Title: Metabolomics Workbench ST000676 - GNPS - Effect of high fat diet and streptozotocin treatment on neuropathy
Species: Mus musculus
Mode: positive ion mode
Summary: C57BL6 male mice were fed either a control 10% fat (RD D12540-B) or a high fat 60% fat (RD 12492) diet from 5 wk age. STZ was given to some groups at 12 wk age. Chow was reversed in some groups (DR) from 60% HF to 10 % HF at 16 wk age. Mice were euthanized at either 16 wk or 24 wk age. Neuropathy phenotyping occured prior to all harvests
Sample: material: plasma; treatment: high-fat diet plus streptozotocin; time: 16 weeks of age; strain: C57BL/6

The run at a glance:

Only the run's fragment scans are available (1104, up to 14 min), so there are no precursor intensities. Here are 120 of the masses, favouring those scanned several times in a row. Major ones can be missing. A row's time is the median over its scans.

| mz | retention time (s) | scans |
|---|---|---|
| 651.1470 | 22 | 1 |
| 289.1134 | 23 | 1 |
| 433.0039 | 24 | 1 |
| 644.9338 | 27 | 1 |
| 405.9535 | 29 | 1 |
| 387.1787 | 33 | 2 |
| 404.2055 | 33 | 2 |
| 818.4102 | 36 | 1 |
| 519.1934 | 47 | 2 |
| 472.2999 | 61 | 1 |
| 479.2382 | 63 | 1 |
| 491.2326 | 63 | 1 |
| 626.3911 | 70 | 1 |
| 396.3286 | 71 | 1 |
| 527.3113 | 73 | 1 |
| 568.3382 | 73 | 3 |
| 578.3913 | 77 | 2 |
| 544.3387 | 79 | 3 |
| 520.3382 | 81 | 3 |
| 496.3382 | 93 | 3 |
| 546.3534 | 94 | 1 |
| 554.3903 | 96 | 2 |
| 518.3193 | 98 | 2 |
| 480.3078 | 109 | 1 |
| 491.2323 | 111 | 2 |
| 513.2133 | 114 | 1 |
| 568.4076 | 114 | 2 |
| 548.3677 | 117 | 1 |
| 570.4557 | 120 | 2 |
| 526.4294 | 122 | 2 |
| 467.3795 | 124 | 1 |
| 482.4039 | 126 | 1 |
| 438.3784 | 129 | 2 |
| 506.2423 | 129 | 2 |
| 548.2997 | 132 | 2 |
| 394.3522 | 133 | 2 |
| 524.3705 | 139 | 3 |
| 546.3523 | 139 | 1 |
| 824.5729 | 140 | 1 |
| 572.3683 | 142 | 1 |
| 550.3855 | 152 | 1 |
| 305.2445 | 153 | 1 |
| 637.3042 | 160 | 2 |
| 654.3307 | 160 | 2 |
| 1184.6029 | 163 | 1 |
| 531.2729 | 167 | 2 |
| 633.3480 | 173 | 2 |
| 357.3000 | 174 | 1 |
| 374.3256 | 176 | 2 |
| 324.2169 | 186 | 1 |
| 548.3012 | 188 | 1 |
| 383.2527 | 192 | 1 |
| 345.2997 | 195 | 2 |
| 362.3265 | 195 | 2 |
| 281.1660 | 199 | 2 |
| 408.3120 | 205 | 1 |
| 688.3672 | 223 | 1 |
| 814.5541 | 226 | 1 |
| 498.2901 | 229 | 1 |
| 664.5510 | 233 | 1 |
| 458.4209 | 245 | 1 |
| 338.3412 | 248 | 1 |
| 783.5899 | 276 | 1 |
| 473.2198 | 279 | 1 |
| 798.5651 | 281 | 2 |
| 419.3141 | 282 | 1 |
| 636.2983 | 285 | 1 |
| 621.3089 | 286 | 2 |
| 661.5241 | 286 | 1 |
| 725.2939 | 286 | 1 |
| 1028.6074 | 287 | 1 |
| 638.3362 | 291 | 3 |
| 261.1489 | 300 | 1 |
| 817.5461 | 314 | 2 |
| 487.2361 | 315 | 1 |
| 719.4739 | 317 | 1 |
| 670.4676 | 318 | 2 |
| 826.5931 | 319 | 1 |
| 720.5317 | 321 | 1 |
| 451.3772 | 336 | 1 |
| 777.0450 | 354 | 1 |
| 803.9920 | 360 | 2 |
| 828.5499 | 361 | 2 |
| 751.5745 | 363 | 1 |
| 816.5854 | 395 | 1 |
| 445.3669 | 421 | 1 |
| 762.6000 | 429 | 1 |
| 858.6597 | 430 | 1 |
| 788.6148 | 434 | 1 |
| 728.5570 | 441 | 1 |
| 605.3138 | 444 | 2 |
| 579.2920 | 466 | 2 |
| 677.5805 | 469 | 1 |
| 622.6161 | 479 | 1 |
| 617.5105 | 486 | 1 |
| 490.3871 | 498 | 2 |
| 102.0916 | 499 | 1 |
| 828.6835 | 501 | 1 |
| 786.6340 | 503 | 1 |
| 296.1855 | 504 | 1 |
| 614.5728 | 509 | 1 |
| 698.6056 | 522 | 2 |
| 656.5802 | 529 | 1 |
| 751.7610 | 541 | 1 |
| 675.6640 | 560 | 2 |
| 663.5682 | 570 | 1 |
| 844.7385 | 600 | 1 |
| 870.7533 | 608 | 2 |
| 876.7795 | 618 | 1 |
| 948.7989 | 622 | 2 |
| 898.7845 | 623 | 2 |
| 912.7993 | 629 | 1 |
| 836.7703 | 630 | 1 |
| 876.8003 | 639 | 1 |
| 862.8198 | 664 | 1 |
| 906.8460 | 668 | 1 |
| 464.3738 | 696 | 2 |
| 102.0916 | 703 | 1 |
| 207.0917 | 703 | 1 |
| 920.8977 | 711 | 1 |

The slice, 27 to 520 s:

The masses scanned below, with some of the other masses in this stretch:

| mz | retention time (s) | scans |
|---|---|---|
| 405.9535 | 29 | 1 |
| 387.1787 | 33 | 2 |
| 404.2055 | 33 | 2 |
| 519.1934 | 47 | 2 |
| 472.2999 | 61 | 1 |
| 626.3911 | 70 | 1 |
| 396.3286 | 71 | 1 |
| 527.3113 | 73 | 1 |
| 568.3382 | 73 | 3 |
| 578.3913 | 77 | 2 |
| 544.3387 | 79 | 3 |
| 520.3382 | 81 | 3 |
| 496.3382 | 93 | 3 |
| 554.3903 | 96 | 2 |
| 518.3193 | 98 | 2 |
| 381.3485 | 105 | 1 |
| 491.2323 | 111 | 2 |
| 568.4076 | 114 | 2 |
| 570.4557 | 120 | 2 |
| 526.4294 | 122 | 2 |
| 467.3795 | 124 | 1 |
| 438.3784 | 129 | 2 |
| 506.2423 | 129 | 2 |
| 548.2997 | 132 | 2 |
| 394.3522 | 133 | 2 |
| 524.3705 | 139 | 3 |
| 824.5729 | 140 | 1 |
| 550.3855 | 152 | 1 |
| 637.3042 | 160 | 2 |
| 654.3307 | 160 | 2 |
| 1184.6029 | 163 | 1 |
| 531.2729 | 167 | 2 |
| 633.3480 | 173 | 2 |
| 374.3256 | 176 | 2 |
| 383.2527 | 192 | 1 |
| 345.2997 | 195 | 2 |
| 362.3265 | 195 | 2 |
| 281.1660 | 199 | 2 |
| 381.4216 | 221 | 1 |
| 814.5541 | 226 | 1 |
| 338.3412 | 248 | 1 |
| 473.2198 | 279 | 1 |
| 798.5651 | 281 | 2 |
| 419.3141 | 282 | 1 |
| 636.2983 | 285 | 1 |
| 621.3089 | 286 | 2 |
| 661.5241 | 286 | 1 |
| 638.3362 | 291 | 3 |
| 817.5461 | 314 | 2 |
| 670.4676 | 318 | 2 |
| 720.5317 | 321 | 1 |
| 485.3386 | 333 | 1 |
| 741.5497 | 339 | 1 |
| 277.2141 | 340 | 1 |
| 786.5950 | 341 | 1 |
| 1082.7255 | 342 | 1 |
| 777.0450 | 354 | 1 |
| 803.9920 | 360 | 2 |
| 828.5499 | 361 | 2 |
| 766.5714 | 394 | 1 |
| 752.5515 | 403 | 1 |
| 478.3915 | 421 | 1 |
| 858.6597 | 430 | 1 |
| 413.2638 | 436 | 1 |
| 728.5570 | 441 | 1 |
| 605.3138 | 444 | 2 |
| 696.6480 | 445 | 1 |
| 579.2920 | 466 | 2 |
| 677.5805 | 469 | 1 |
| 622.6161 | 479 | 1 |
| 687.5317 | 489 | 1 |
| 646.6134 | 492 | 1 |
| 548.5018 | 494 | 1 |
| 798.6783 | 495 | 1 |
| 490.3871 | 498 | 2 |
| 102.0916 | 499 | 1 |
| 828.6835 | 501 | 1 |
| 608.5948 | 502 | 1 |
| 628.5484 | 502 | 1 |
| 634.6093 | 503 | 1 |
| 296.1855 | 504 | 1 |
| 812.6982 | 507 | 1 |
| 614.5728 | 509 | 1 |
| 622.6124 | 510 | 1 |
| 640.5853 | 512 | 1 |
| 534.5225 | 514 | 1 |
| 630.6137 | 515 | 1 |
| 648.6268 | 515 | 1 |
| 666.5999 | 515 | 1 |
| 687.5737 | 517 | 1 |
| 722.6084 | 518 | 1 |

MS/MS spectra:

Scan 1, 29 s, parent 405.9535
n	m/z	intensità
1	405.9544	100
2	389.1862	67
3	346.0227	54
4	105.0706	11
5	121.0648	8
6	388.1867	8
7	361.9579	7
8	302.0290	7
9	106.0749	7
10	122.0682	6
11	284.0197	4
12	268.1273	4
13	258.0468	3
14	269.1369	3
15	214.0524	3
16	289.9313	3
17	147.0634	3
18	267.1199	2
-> Fragments with one fitting formula: 121.0648 C8H9O+, 105.0706 C8H9+. No formula scored well. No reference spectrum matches.

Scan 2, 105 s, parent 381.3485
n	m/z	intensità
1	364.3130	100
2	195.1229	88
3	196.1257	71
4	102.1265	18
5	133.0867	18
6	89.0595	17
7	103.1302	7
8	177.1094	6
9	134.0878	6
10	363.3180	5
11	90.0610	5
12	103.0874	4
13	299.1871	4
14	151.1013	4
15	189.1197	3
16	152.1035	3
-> Fragments with one fitting formula: 133.0867 C6H13O3+, 89.0595 C4H9O2+. Often a marker: 133.0867 (polyethylene glycol unit), 89.0595 (polyethylene glycol unit); isomers are possible. No formula scored well. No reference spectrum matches.

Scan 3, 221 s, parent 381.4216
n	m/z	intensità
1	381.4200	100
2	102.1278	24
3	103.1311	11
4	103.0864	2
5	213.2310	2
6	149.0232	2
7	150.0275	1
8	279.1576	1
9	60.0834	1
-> Fragments with one fitting formula: 103.0864 C4H11N2O+, 102.1278 C6H16N+. No formula scored well. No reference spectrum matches.

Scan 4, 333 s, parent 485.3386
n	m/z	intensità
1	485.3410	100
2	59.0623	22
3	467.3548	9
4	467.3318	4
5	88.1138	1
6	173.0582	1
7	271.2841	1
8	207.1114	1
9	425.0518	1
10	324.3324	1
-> Best ion formula, uncertain: C29H50KO3+. This ion alone may not settle the call.

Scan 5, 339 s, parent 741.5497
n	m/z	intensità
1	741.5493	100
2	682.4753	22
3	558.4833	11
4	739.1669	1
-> Likely formula C39H79N2O7P ([M+Na]+, ion C39H79N2NaO7P+).
Peaks:
  741.5493 C39H79N2NaO7P+ precursor
  682.4753 C36H70NNaO7P+ loss of C3H9N
  558.4833 C34H65NNaO3+

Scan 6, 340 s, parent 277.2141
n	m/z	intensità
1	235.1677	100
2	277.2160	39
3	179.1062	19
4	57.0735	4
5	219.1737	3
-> Likely formula C18H28O2 ([M+H]+, ion C18H29O2+).
Peaks:
  277.2160 C18H29O2+ precursor
  235.1677 C15H23O2+ loss of C3H6
  179.1062 C11H15O2+ loss of C7H14

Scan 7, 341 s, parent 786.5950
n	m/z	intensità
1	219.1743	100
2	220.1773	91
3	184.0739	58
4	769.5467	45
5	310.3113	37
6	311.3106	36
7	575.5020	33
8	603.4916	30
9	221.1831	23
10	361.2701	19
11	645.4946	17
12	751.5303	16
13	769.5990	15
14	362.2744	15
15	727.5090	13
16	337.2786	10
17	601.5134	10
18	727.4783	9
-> Lipid: PC 36:2 (C44H84NO8P, [M+H]+).
Peaks:
  769.5990 C44H84NO7P+•
  575.5020 C37H67O4+
  310.3113 C20H40NO+
  219.1743 C15H23O+
  184.0739 C5H15NO4P+

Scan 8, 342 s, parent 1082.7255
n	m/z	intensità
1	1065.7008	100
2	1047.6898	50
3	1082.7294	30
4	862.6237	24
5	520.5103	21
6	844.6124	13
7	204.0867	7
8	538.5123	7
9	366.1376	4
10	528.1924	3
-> Best ion formula, uncertain: C51H96N13O12+.
Peaks:
  1082.7294 C51H96N13O12+ precursor
  1065.7008 C51H93N12O12+ loss of NH3
  1047.6898 C51H91N12O11+ loss of H2O + NH3

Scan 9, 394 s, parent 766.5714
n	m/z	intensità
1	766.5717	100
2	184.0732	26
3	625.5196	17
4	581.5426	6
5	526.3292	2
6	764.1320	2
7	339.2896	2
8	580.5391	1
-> Level 3: PC O-36:5 | C44H80NO7P | [M+H]+.
Peaks:
  766.5717 C44H81NO7P+ precursor
  625.5196 C41H69O4+
  526.3292 C28H49NO6P+
  339.2896 C21H39O3+
  184.0732 C5H15NO4P+

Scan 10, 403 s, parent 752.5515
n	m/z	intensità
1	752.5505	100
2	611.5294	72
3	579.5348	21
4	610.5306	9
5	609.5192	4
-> Losses from the precursor: C2H8NO4P to 611.5294. Tentative formulas, best first: C41H80NNaO7P+ 0.24. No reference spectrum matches.

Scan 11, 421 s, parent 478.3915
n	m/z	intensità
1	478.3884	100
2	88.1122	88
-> Best ion formula, uncertain: C29H52NO4+. A better scan would help confirm this.
Peaks:
  478.3884 C29H52NO4+ precursor
  88.1122 C5H14N+

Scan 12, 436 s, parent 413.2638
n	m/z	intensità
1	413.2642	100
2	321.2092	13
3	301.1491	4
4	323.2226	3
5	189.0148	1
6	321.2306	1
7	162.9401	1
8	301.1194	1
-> Best ion formula, uncertain: C19H42O7P+. May be an in-source fragment.

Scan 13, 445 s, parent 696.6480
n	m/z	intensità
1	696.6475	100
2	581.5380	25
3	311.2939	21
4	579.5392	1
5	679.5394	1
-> Tentatively 2-hydroxyethyl-methyl-bis(2-octadecanoyloxyethyl)azanium, CCCCCCCCCCCCCCCCCC(=O)OCC[N+](C)(CCO)CCOC(=O)CCCCCCCCCCCCCCCCC or a related isomer (C43H86NO5, [M]+).
Candidates, with the chance of each:
  2-hydroxyethyl-methyl-bis(2-octadecanoyloxyethyl)azanium, CCCCCCCCCCCCCCCCCC(=O)OCC[N+](C)(CCO)CCOC(=O)CCCCCCCCCCCCCCCCC as [M]+: 41%
  CCCCCCCCCCCCCCCCCC(=O)OCCN(CCCO)CCOC(=O)CCCCCCCCCCCCCCCCC as [M+H]+: 7%
  other: 52%
Peaks:
  696.6475 C43H86NO5+ precursor
  311.2939 C20H39O2+

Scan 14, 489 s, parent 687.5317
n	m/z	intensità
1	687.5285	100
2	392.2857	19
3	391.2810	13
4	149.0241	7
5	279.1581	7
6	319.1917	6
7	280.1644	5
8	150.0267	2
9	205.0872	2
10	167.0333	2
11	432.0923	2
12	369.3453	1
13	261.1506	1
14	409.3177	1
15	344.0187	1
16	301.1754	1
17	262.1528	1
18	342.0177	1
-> Likely formula C44H72O4 ([M+Na]+, ion C44H72NaO4+). This ion alone may not settle the call.
Peaks:
  687.5285 C44H72NaO4+ precursor
  391.2810 C22H40NaO4+
  319.1917 C19H27O4+
  301.1754 C17H26NaO3+
  279.1581 C16H23O4+
  167.0333 C8H7O4+

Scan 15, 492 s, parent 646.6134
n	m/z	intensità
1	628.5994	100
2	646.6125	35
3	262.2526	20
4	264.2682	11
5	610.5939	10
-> Likely formula C42H79NO3 ([M+H]+, ion C42H80NO3+). Likely class: Sphingolipids.
Peaks:
  646.6125 C42H80NO3+ precursor
  628.5994 C42H78NO2+ loss of H2O
  610.5939 C42H76NO+ loss of 2 H2O
  264.2682 C18H34N+
  262.2526 C18H32N+

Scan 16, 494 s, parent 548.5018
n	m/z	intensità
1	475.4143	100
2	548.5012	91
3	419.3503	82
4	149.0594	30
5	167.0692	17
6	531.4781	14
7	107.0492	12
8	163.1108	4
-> The ion is C35H66NO3+. Likely class: Fatty Acyls.
Peaks:
  548.5012 C35H66NO3+ precursor
  531.4781 C35H63O3+ loss of NH3
  475.4143 C31H55O3+ loss of C4H11N
  419.3503 C27H47O3+
  167.0692 C9H11O3+
  149.0594 C9H9O2+
  107.0492 C7H7O+

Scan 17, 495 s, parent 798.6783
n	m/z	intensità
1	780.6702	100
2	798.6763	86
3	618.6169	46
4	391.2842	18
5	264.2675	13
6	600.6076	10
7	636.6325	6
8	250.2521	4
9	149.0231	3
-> Likely formula C47H91NO8 ([M+H]+, ion C47H92NO8+).
Peaks:
  798.6763 C47H92NO8+ precursor
  780.6702 C47H90NO7+ loss of H2O
  618.6169 C41H80NO2+
  600.6076 C41H78NO+
  391.2842 C24H39O4+
  264.2675 C18H34N+
  250.2521 C17H32N+

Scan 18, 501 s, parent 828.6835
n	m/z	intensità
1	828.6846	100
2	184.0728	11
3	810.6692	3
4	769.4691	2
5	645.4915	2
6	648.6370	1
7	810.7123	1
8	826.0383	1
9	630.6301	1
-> Lipid: PC O-40:2 (C48H94NO7P, [M+H]+).
Peaks:
  828.6846 C48H95NO7P+ precursor
  810.6692 C48H93NO6P+ loss of H2O
  184.0728 C5H15NO4P+

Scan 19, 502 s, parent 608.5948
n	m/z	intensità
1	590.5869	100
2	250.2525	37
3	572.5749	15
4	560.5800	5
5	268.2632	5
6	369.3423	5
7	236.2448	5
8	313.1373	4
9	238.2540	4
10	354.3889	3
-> Likely formula C39H77NO3 ([M+H]+, ion C39H78NO3+).
Peaks:
  590.5869 C39H76NO2+ loss of H2O
  572.5749 C39H74NO+ loss of 2 H2O
  268.2632 C17H34NO+
  250.2525 C17H32N+

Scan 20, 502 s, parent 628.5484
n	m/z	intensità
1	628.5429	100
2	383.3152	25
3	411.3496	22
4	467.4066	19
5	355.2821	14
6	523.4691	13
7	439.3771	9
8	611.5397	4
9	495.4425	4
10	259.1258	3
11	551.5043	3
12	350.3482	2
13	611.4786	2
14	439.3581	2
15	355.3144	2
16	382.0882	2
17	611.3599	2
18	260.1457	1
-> Level 3: TG 34:0 | C37H70O6 | [M+NH4]+.
Peaks:
  628.5429 C37H74NO6+ precursor
  551.5043 C35H67O4+ loss of C2H7NO2
  523.4691 C33H63O4+
  467.4066 C29H55O4+
  439.3771 C27H51O4+
  383.3152 C23H43O4+
  355.2821 C21H39O4+

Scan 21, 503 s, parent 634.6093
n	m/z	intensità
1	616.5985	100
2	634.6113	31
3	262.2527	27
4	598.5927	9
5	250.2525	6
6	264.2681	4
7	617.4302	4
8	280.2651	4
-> Likely formula C41H79NO3 ([M+H]+, ion C41H80NO3+).
Peaks:
  634.6113 C41H80NO3+ precursor
  616.5985 C41H78NO2+ loss of H2O
  598.5927 C41H76NO+ loss of 2 H2O
  264.2681 C18H34N+
  262.2527 C18H32N+
  250.2525 C17H32N+

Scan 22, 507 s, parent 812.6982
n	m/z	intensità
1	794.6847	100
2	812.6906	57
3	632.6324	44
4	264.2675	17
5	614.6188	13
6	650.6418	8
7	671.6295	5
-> Likely formula C48H93NO8 ([M+H]+, ion C48H94NO8+).
Peaks:
  812.6906 C48H94NO8+ precursor
  794.6847 C48H92NO7+ loss of H2O
  671.6295 C45H83O3+
  650.6418 C42H84NO3+
  632.6324 C42H82NO2+
  614.6188 C42H80NO+
  264.2675 C18H34N+

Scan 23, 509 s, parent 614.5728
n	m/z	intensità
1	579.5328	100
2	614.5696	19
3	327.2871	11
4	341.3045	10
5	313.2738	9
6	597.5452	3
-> Best ion formula, uncertain: C37H76NO5+.
Peaks:
  614.5696 C37H76NO5+ precursor
  579.5328 C37H71O4+ loss of H2O + NH3
  341.3045 C21H41O3+
  327.2871 C20H39O3+
  313.2738 C19H37O3+

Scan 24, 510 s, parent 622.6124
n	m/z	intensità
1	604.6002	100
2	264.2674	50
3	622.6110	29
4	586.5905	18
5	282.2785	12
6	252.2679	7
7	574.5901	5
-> Lipid: Cer 18:1;O2/22:0 (C40H79NO3, [M+H]+).
Peaks:
  622.6110 C40H80NO3+ precursor
  604.6002 C40H78NO2+ loss of H2O
  586.5905 C40H76NO+ loss of 2 H2O
  574.5901 C39H76NO+ loss of CH4O2
  282.2785 C18H36NO+
  264.2674 C18H34N+
  252.2679 C17H34N+

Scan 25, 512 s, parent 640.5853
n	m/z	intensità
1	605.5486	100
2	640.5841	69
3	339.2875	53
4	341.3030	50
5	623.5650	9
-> [M+NH4]+ of DG 18:0_18:1, C39H74O5 (rule-based lipid annotation). Chain lengths come from the fragments; sn-positions and double-bond positions are open.
Peaks:
  640.5841 C39H78NO5+ precursor
  605.5486 C39H73O4+ loss of H2O + NH3
  341.3030 C21H41O3+
  339.2875 C21H39O3+

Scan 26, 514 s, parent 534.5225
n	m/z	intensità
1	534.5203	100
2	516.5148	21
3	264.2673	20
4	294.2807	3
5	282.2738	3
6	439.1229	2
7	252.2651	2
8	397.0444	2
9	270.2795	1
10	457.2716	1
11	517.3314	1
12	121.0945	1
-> The fragments point to ceramide: Cer 18:1;O2/17:0, C35H69NO3, [M+H-H2O]+.
Peaks:
  534.5203 C35H68NO2+ precursor
  516.5148 C35H66NO+ loss of H2O
  270.2795 C17H36NO+
  264.2673 C18H34N+

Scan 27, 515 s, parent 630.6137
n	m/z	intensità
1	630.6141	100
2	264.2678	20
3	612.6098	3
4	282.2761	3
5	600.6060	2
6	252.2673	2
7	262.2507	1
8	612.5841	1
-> The ion is C42H80NO2+.
Peaks:
  630.6141 C42H80NO2+ precursor
  612.6098 C42H78NO+ loss of H2O
  600.6060 C41H78NO+ loss of CH2O
  264.2678 C18H34N+
  252.2673 C17H34N+

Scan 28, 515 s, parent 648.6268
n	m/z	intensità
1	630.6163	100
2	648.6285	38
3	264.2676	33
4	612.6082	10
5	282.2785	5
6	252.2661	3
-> Level 3: Cer 18:1;O2/24:1 | C42H81NO3 | [M+H]+.
Peaks:
  648.6285 C42H82NO3+ precursor
  630.6163 C42H80NO2+ loss of H2O
  612.6082 C42H78NO+ loss of 2 H2O
  282.2785 C18H36NO+
  264.2676 C18H34N+

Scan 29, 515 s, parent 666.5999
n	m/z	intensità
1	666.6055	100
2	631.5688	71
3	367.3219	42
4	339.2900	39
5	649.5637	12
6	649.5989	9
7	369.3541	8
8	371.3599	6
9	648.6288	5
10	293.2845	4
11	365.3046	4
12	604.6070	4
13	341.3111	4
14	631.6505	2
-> Level 3: DG 18:1_20:1 | C41H76O5 | [M+NH4]+.
Peaks:
  666.6055 C41H80NO5+ precursor
  367.3219 C23H43O3+
  365.3046 C23H41O3+
  339.2900 C21H39O3+
  293.2845 C20H37O+

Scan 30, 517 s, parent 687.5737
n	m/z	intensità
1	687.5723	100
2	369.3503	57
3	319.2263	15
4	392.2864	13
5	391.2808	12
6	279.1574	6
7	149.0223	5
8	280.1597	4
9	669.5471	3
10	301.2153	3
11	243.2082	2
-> Likely formula C47H74O3 ([M+H]+, ion C47H75O3+). Likely class: Steroids and steroid derivatives.
Peaks:
  687.5723 C47H75O3+ precursor
  369.3503 C27H45+
  319.2263 C20H31O3+
  301.2153 C20H29O2+
  149.0223 C8H5O3+

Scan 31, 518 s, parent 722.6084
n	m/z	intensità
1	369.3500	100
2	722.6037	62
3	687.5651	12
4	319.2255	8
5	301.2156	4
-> [M+NH4]+ of CE 20:4;O2, C47H76O4.
Peaks:
  722.6037 C47H80NO4+ precursor
  369.3500 C27H45+
  319.2255 C20H31O3+
  301.2156 C20H29O2+

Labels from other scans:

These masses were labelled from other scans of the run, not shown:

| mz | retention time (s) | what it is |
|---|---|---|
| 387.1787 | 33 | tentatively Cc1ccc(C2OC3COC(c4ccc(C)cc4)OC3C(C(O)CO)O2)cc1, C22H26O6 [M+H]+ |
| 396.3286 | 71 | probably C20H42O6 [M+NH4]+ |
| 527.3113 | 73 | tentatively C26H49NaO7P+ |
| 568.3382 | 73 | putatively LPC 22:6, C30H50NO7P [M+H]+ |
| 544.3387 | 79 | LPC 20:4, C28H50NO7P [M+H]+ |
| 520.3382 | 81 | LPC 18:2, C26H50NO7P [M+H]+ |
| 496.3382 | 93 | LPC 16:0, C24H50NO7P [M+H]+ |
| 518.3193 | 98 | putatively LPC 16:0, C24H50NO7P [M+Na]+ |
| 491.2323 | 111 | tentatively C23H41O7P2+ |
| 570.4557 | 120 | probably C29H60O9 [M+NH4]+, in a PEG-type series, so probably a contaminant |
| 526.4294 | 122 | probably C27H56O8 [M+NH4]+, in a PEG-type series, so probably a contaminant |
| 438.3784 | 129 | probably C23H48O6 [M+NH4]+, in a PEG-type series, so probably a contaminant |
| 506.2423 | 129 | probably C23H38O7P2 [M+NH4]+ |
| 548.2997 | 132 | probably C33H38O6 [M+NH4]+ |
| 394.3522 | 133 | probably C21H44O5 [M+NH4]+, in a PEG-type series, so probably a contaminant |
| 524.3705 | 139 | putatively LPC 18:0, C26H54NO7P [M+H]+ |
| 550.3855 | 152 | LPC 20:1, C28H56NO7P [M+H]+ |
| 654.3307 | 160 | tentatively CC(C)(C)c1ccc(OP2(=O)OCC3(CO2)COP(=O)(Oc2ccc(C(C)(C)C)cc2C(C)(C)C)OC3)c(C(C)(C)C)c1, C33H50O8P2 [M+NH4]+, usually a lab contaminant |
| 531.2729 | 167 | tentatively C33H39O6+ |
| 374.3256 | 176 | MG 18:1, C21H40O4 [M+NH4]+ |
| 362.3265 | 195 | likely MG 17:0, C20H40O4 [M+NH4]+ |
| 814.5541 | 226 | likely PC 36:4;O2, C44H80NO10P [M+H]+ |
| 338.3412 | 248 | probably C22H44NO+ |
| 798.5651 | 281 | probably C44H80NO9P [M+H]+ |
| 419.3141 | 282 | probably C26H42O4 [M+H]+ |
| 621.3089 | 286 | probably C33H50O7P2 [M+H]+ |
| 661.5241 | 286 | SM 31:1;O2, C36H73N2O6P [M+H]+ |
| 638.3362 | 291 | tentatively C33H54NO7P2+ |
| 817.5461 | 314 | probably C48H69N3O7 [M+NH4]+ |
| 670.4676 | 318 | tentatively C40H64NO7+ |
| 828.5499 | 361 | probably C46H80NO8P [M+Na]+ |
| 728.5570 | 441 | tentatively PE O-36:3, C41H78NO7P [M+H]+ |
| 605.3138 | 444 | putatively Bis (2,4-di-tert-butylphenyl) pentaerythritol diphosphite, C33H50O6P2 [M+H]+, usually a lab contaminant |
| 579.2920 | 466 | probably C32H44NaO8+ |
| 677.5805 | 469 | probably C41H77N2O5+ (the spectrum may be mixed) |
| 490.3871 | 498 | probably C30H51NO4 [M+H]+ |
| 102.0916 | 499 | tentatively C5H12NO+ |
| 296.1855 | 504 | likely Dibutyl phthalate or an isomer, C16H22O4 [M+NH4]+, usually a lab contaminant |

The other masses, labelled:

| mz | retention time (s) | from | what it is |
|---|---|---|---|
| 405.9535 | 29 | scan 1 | unassigned |
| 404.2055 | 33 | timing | probably [M+NH4]+ of the molecule that gives 387.1787 (C22H26O6) |
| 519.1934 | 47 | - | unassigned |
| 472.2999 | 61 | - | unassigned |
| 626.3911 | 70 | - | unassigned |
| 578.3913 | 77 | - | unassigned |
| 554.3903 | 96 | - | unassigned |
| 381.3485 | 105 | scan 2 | unassigned |
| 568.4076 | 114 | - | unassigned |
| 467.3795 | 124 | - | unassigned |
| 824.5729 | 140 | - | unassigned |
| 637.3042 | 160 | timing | probably [M+H]+ of the molecule that gives 654.3307 (C33H50O8P2), usually a lab contaminant |
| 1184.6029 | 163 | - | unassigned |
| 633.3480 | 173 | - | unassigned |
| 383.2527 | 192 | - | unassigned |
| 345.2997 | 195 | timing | probably [M+H]+ of the molecule that gives 362.3265 (likely MG 17:0) |
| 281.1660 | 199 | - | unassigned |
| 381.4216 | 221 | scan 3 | unassigned |
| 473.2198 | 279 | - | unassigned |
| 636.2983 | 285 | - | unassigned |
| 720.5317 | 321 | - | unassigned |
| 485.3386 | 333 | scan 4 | tentatively C29H50KO3+ |
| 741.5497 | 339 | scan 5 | probably C39H79N2O7P [M+Na]+ |
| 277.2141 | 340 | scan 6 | probably C18H28O2 [M+H]+ |
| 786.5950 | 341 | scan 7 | PC 36:2, C44H84NO8P [M+H]+ |
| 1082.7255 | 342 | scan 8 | tentatively C51H96N13O12+ |
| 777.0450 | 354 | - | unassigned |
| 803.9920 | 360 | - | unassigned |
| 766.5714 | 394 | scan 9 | PC O-36:5, C44H80NO7P [M+H]+ |
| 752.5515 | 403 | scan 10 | unassigned |
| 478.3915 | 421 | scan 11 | tentatively C29H52NO4+ |
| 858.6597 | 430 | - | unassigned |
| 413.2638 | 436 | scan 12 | tentatively C19H42O7P+ |
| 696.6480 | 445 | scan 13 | tentatively 2-hydroxyethyl-methyl-bis(2-octadecanoyloxyethyl)azanium or an isomer, C43H86NO5 [M]+, usually a lab contaminant |
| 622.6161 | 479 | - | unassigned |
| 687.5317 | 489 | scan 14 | probably C44H72O4 [M+Na]+ |
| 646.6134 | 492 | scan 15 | probably C42H79NO3 [M+H]+ |
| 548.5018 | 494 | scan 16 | C35H66NO3+ |
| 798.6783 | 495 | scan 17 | probably C47H91NO8 [M+H]+ |
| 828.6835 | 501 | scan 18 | PC O-40:2, C48H94NO7P [M+H]+ |
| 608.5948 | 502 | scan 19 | probably C39H77NO3 [M+H]+ |
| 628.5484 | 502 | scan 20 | TG 34:0, C37H70O6 [M+NH4]+ |
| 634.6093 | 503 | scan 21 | probably C41H79NO3 [M+H]+ |
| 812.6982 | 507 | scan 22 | probably C48H93NO8 [M+H]+ |
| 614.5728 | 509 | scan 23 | tentatively C37H76NO5+ |
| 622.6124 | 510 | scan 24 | Cer 18:1;O2/22:0, C40H79NO3 [M+H]+ |
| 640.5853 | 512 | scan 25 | DG 18:0_18:1, C39H74O5 [M+NH4]+ |
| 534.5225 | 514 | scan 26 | Cer 18:1;O2/17:0, C35H69NO3 [M+H-H2O]+ |
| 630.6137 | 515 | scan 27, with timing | probably [M+H-H2O]+ of the molecule that gives 648.6268 (Cer 18:1;O2/24:1) |
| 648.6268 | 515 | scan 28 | Cer 18:1;O2/24:1, C42H81NO3 [M+H]+ |
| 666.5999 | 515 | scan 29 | DG 18:1_20:1, C41H76O5 [M+NH4]+ |
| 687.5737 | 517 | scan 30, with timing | probably [M+H-H2O]+ of the molecule that gives 722.6084 (CE 20:4;O2) |
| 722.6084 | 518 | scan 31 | CE 20:4;O2, C47H76O4 [M+NH4]+ |

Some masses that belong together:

- At 33 s, 2 masses probably come from one molecule, tentatively Cc1ccc(C2OC3COC(c4ccc(C)cc4)OC3C(C(O)CO)O2)cc1 (C22H26O6): 387.1787 [M+H]+ and 404.2055 [M+NH4]+.
- At 160 s, 2 masses probably come from one molecule, tentatively CC(C)(C)c1ccc(OP2(=O)OCC3(CO2)COP(=O)(Oc2ccc(C(C)(C)C)cc2C(C)(C)C)OC3)c(C(C)(C)C)c1 (C33H50O8P2), usually a lab contaminant: 654.3307 [M+NH4]+ and 637.3042 [M+H]+.
- At 195 s, 2 masses probably come from one molecule, likely MG 17:0 (C20H40O4): 362.3265 [M+NH4]+ and 345.2997 [M+H]+.
- At 515 s, 2 masses probably come from one molecule, Cer 18:1;O2/24:1 (C42H81NO3): 648.6268 [M+H]+ and 630.6137 [M+H-H2O]+.
- At 518 s, 2 masses probably come from one molecule, CE 20:4;O2 (C47H76O4): 722.6084 [M+NH4]+ and 687.5737 [M+H-H2O]+.